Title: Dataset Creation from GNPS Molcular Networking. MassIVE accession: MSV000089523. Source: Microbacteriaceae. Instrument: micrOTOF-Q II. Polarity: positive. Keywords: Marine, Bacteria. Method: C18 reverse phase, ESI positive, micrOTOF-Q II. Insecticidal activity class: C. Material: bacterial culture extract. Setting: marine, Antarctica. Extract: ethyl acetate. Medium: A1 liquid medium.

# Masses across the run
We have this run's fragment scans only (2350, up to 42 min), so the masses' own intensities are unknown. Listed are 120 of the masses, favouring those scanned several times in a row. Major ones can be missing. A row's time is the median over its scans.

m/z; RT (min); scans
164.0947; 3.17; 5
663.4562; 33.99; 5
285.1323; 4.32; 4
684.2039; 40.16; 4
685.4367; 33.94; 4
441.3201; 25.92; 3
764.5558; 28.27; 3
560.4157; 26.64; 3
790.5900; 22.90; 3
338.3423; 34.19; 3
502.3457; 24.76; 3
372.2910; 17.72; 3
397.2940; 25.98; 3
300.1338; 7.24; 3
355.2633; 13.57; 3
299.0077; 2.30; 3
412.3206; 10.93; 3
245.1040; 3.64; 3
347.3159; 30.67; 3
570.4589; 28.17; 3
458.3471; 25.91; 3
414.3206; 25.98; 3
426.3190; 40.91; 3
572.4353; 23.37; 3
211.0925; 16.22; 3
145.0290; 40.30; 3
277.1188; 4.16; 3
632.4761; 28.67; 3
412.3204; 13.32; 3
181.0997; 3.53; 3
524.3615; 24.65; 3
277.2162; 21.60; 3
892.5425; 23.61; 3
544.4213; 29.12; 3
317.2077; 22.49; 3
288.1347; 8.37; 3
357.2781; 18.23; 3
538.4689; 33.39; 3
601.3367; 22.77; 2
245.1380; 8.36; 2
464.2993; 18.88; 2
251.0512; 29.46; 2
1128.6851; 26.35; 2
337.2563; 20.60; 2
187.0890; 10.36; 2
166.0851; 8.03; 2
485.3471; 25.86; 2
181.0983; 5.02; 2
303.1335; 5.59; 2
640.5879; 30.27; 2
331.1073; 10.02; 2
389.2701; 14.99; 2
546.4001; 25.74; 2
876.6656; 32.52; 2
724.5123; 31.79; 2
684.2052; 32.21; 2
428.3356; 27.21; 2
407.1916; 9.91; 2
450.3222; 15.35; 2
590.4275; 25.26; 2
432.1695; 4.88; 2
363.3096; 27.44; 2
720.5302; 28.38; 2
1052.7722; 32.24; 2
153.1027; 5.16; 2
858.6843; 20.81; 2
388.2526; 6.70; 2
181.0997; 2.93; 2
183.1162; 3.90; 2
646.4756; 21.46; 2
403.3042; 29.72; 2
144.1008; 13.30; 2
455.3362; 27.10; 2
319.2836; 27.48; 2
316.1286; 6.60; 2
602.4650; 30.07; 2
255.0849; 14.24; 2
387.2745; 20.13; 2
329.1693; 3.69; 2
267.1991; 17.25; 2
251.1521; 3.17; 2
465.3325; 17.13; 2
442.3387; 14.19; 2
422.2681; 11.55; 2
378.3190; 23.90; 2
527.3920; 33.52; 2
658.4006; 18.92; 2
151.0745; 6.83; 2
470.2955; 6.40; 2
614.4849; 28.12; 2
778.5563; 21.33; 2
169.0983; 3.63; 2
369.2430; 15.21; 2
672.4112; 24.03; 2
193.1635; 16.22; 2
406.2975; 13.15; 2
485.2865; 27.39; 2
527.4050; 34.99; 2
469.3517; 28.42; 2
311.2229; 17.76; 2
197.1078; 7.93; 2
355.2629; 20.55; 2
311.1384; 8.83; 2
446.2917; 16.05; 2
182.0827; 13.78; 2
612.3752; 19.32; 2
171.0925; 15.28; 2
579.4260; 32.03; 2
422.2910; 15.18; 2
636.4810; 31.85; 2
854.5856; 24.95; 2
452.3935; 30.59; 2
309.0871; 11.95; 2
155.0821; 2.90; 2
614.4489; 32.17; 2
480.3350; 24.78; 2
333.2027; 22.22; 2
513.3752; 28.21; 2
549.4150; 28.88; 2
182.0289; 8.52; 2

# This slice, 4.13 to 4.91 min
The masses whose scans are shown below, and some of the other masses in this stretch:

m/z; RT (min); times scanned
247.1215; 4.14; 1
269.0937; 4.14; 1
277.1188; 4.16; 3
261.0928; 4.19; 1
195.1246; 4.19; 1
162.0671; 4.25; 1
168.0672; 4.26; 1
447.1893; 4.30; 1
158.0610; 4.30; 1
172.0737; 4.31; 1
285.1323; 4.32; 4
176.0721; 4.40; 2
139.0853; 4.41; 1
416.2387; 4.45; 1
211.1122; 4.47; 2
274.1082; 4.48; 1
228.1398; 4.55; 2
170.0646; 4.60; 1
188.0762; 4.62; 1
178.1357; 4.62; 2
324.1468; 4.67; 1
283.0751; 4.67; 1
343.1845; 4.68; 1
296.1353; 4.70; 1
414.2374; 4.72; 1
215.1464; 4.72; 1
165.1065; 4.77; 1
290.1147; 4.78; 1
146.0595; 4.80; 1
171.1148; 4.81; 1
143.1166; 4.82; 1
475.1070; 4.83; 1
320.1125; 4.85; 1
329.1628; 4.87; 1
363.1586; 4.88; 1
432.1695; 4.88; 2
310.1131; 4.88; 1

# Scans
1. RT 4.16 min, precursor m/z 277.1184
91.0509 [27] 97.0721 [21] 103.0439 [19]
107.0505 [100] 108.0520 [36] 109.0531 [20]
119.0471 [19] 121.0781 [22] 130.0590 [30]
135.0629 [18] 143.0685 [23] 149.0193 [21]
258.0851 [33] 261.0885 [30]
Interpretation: Best ion formula, uncertain: C14H17N2O4+.

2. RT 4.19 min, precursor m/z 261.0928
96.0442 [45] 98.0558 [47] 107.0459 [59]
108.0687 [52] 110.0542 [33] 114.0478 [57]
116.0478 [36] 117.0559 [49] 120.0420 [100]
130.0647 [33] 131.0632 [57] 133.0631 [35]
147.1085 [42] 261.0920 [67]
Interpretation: No confident match or formula.

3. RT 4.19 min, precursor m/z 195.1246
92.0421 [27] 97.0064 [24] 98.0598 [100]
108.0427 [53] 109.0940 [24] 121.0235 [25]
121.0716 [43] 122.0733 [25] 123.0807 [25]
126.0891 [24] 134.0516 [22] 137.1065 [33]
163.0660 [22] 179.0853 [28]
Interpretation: Fragments with one fitting formula: 137.1065 C8H13N2+, 98.0598 C5H8NO+.

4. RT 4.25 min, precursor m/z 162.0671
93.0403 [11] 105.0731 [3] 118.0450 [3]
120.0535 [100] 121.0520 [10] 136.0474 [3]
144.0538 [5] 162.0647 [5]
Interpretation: Best ion formula, uncertain: C8H8N3O+. The call may need more than this one scan. Much of the strong signal is not assigned to this ion.

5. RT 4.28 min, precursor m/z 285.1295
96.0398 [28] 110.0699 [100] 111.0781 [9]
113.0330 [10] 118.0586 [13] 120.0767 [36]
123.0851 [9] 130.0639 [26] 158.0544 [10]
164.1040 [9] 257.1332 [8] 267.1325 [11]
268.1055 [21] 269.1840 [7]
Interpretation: Fragments with one fitting formula: 130.0639 C9H8N+.

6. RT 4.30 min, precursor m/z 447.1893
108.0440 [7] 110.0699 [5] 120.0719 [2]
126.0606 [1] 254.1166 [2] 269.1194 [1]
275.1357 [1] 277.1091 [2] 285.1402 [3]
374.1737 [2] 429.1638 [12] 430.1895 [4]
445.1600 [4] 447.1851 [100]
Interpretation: Fragments with one fitting formula: 108.0440 C6H6NO+.

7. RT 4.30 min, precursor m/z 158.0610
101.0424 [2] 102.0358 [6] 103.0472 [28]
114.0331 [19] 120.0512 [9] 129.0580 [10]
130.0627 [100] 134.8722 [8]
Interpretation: Ion formula C10H8NO+; adduct and structure open. This ion alone may not settle the call.

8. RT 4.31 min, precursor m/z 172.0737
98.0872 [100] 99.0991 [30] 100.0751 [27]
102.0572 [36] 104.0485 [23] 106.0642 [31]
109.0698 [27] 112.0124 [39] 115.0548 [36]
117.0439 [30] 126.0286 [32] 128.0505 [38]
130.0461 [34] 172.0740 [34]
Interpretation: Fragments with one fitting formula: 117.0439 C7H5N2+, 106.0642 C7H8N+, 104.0485 C7H6N+.

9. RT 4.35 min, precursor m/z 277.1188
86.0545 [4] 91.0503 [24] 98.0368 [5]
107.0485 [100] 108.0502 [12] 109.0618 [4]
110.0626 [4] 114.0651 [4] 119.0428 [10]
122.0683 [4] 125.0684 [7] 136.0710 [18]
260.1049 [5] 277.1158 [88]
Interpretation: C14H17N2O4+; most likely C14H16N2O4 as [M+H]+. No structure assigned. A better scan would help confirm this. (p = 0.85).
Ranked candidates for C14H16N2O4 [M+H]+:
  0.16 cyclo(3-Hydroxy-Pro-Tyr), O=C1NC(Cc2ccc(O)cc2)C(=O)N2CC(O)CC12
  0.84 something else

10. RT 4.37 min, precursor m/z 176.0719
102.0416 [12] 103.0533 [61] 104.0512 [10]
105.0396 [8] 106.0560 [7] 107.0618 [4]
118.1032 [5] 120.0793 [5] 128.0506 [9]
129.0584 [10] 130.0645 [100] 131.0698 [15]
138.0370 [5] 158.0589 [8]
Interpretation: Mass differences fit CH2O2 to 130.0645. C10H10NO2+; most likely C10H9NO2 as [M+H]+. No structure assigned. A better scan would help confirm this. (p = 0.82)

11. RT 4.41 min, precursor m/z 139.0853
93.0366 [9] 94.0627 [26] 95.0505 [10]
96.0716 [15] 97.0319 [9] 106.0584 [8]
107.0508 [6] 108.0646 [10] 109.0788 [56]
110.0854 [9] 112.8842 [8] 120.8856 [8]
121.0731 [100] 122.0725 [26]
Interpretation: Mass differences fit H2O to 121.0731, CH3NO to 94.0627.

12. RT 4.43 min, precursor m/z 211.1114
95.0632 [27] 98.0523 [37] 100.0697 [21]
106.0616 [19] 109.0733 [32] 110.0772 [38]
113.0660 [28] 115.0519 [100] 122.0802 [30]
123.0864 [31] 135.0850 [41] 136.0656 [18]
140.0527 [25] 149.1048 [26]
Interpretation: Fragments with one fitting formula: 122.0802 C4H12NO3+.

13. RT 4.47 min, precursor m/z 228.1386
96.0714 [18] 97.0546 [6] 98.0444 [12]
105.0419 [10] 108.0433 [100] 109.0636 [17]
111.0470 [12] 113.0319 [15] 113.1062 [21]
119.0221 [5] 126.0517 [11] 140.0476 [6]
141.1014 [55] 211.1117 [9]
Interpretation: C15H18NO+; most likely C15H17NO as [M+H]+. No structure assigned. Much of the strong signal is not assigned to this ion.

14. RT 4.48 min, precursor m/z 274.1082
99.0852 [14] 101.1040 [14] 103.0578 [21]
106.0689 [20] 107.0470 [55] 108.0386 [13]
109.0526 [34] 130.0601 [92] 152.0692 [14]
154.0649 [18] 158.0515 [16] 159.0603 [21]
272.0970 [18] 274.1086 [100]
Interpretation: Unknown.

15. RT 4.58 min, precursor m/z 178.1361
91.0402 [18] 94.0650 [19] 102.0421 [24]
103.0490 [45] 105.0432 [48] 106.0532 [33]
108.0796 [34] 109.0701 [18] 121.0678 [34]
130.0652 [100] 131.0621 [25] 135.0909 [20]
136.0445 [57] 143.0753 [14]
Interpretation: Unassigned.

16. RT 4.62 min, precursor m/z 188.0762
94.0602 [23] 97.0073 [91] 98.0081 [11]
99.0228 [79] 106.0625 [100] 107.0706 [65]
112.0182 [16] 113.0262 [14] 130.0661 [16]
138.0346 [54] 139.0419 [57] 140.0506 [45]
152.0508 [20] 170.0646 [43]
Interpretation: Mass differences fit H2O to 170.0646.

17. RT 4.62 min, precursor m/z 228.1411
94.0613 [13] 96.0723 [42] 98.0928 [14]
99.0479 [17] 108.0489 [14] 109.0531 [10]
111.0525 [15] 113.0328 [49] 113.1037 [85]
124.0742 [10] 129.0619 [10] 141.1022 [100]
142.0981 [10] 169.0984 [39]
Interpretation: Unassigned.

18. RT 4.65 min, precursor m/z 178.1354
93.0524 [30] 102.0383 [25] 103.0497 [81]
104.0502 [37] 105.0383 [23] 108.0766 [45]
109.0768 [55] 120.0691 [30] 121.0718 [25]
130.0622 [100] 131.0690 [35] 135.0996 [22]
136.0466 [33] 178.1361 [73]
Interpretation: Not annotated.

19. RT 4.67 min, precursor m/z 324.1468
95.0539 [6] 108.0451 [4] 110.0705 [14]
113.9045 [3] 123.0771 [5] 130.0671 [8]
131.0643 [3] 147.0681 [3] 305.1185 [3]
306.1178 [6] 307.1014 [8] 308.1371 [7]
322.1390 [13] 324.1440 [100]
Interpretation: Fragments with one fitting formula: 110.0705 C5H8N3+.

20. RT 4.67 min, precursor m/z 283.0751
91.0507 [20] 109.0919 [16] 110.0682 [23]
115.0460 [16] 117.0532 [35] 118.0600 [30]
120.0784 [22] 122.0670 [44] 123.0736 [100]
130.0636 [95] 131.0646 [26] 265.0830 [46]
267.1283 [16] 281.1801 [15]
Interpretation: Unknown.

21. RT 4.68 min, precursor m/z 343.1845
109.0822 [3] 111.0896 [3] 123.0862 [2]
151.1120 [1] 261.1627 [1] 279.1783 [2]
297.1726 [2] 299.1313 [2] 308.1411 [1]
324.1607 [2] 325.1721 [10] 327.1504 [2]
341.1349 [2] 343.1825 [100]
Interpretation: Mass differences fit H2O to 325.1721. Best ion formula, uncertain: C20H27N2OS+.

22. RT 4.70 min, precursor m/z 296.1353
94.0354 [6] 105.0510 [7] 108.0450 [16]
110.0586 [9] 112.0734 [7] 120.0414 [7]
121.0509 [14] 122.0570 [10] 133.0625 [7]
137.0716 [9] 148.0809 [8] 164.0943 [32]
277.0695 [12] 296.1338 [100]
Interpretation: [M+H]+ of C12H17N5O4; a weak lead is N6,N6-Dimethyladenosine, CN(C)c1ncnc2c1ncn2C1OC(CO)C(O)C1O or something close to it.

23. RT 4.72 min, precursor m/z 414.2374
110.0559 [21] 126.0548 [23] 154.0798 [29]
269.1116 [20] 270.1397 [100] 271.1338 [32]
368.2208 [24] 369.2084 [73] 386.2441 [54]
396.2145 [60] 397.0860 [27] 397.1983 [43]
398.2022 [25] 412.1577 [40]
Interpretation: Fragments with one fitting formula: 126.0548 C6H8NO2+.

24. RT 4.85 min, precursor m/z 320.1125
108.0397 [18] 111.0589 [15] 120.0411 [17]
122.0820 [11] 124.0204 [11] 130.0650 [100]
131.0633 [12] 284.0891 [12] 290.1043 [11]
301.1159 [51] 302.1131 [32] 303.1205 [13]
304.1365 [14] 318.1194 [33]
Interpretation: Mass differences fit 2 H2O to 284.0891. Fragments with one fitting formula: 130.0650 C9H8N+.

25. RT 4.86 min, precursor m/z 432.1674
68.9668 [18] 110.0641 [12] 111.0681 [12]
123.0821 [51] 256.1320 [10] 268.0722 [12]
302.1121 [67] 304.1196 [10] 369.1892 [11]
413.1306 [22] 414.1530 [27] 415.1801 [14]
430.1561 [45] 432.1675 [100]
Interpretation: Mass differences fit H2O to 414.1530, C6H8O6 to 256.1320.

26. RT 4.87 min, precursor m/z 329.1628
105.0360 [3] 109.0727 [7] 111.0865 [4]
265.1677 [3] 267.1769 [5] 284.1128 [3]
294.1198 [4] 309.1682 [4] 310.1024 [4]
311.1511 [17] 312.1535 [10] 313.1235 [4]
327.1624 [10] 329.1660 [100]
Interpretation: Mass differences fit H2O to 311.1511.

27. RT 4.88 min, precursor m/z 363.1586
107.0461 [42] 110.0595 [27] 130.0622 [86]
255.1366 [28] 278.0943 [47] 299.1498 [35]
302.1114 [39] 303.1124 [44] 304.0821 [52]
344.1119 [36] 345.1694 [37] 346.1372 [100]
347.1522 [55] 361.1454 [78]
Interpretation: Mass differences fit C3H9N to 304.0821. Fragments with one fitting formula: 110.0595 C6H8NO+.

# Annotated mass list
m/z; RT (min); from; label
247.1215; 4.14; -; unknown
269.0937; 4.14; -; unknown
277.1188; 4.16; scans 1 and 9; probably C14H16N2O4 [M+H]+
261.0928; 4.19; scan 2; unknown
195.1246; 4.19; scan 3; unknown
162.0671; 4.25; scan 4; tentatively C8H8N3O+ (the spectrum may be mixed)
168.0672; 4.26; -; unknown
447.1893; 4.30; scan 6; unknown
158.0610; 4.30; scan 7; probably C10H8NO+
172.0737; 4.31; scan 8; unknown
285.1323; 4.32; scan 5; unknown
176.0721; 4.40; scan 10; probably C10H9NO2 [M+H]+
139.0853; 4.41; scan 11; unknown
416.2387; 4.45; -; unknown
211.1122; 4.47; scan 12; unknown
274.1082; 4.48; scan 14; unknown
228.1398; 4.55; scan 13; probably C15H17NO [M+H]+ (the spectrum may be mixed)
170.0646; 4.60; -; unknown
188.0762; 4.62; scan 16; unknown
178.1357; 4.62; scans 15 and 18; unknown
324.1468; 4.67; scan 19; unknown
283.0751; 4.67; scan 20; unknown
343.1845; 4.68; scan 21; tentatively C20H27N2OS+
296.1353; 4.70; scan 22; tentatively N6,N6-Dimethyladenosine or an isomer, C12H17N5O4 [M+H]+
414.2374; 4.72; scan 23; unknown
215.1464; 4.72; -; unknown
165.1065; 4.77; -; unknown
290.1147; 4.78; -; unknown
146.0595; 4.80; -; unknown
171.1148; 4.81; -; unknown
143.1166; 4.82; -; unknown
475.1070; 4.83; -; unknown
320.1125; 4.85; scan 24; unknown
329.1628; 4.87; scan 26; unknown
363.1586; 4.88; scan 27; unknown
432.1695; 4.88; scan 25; unknown
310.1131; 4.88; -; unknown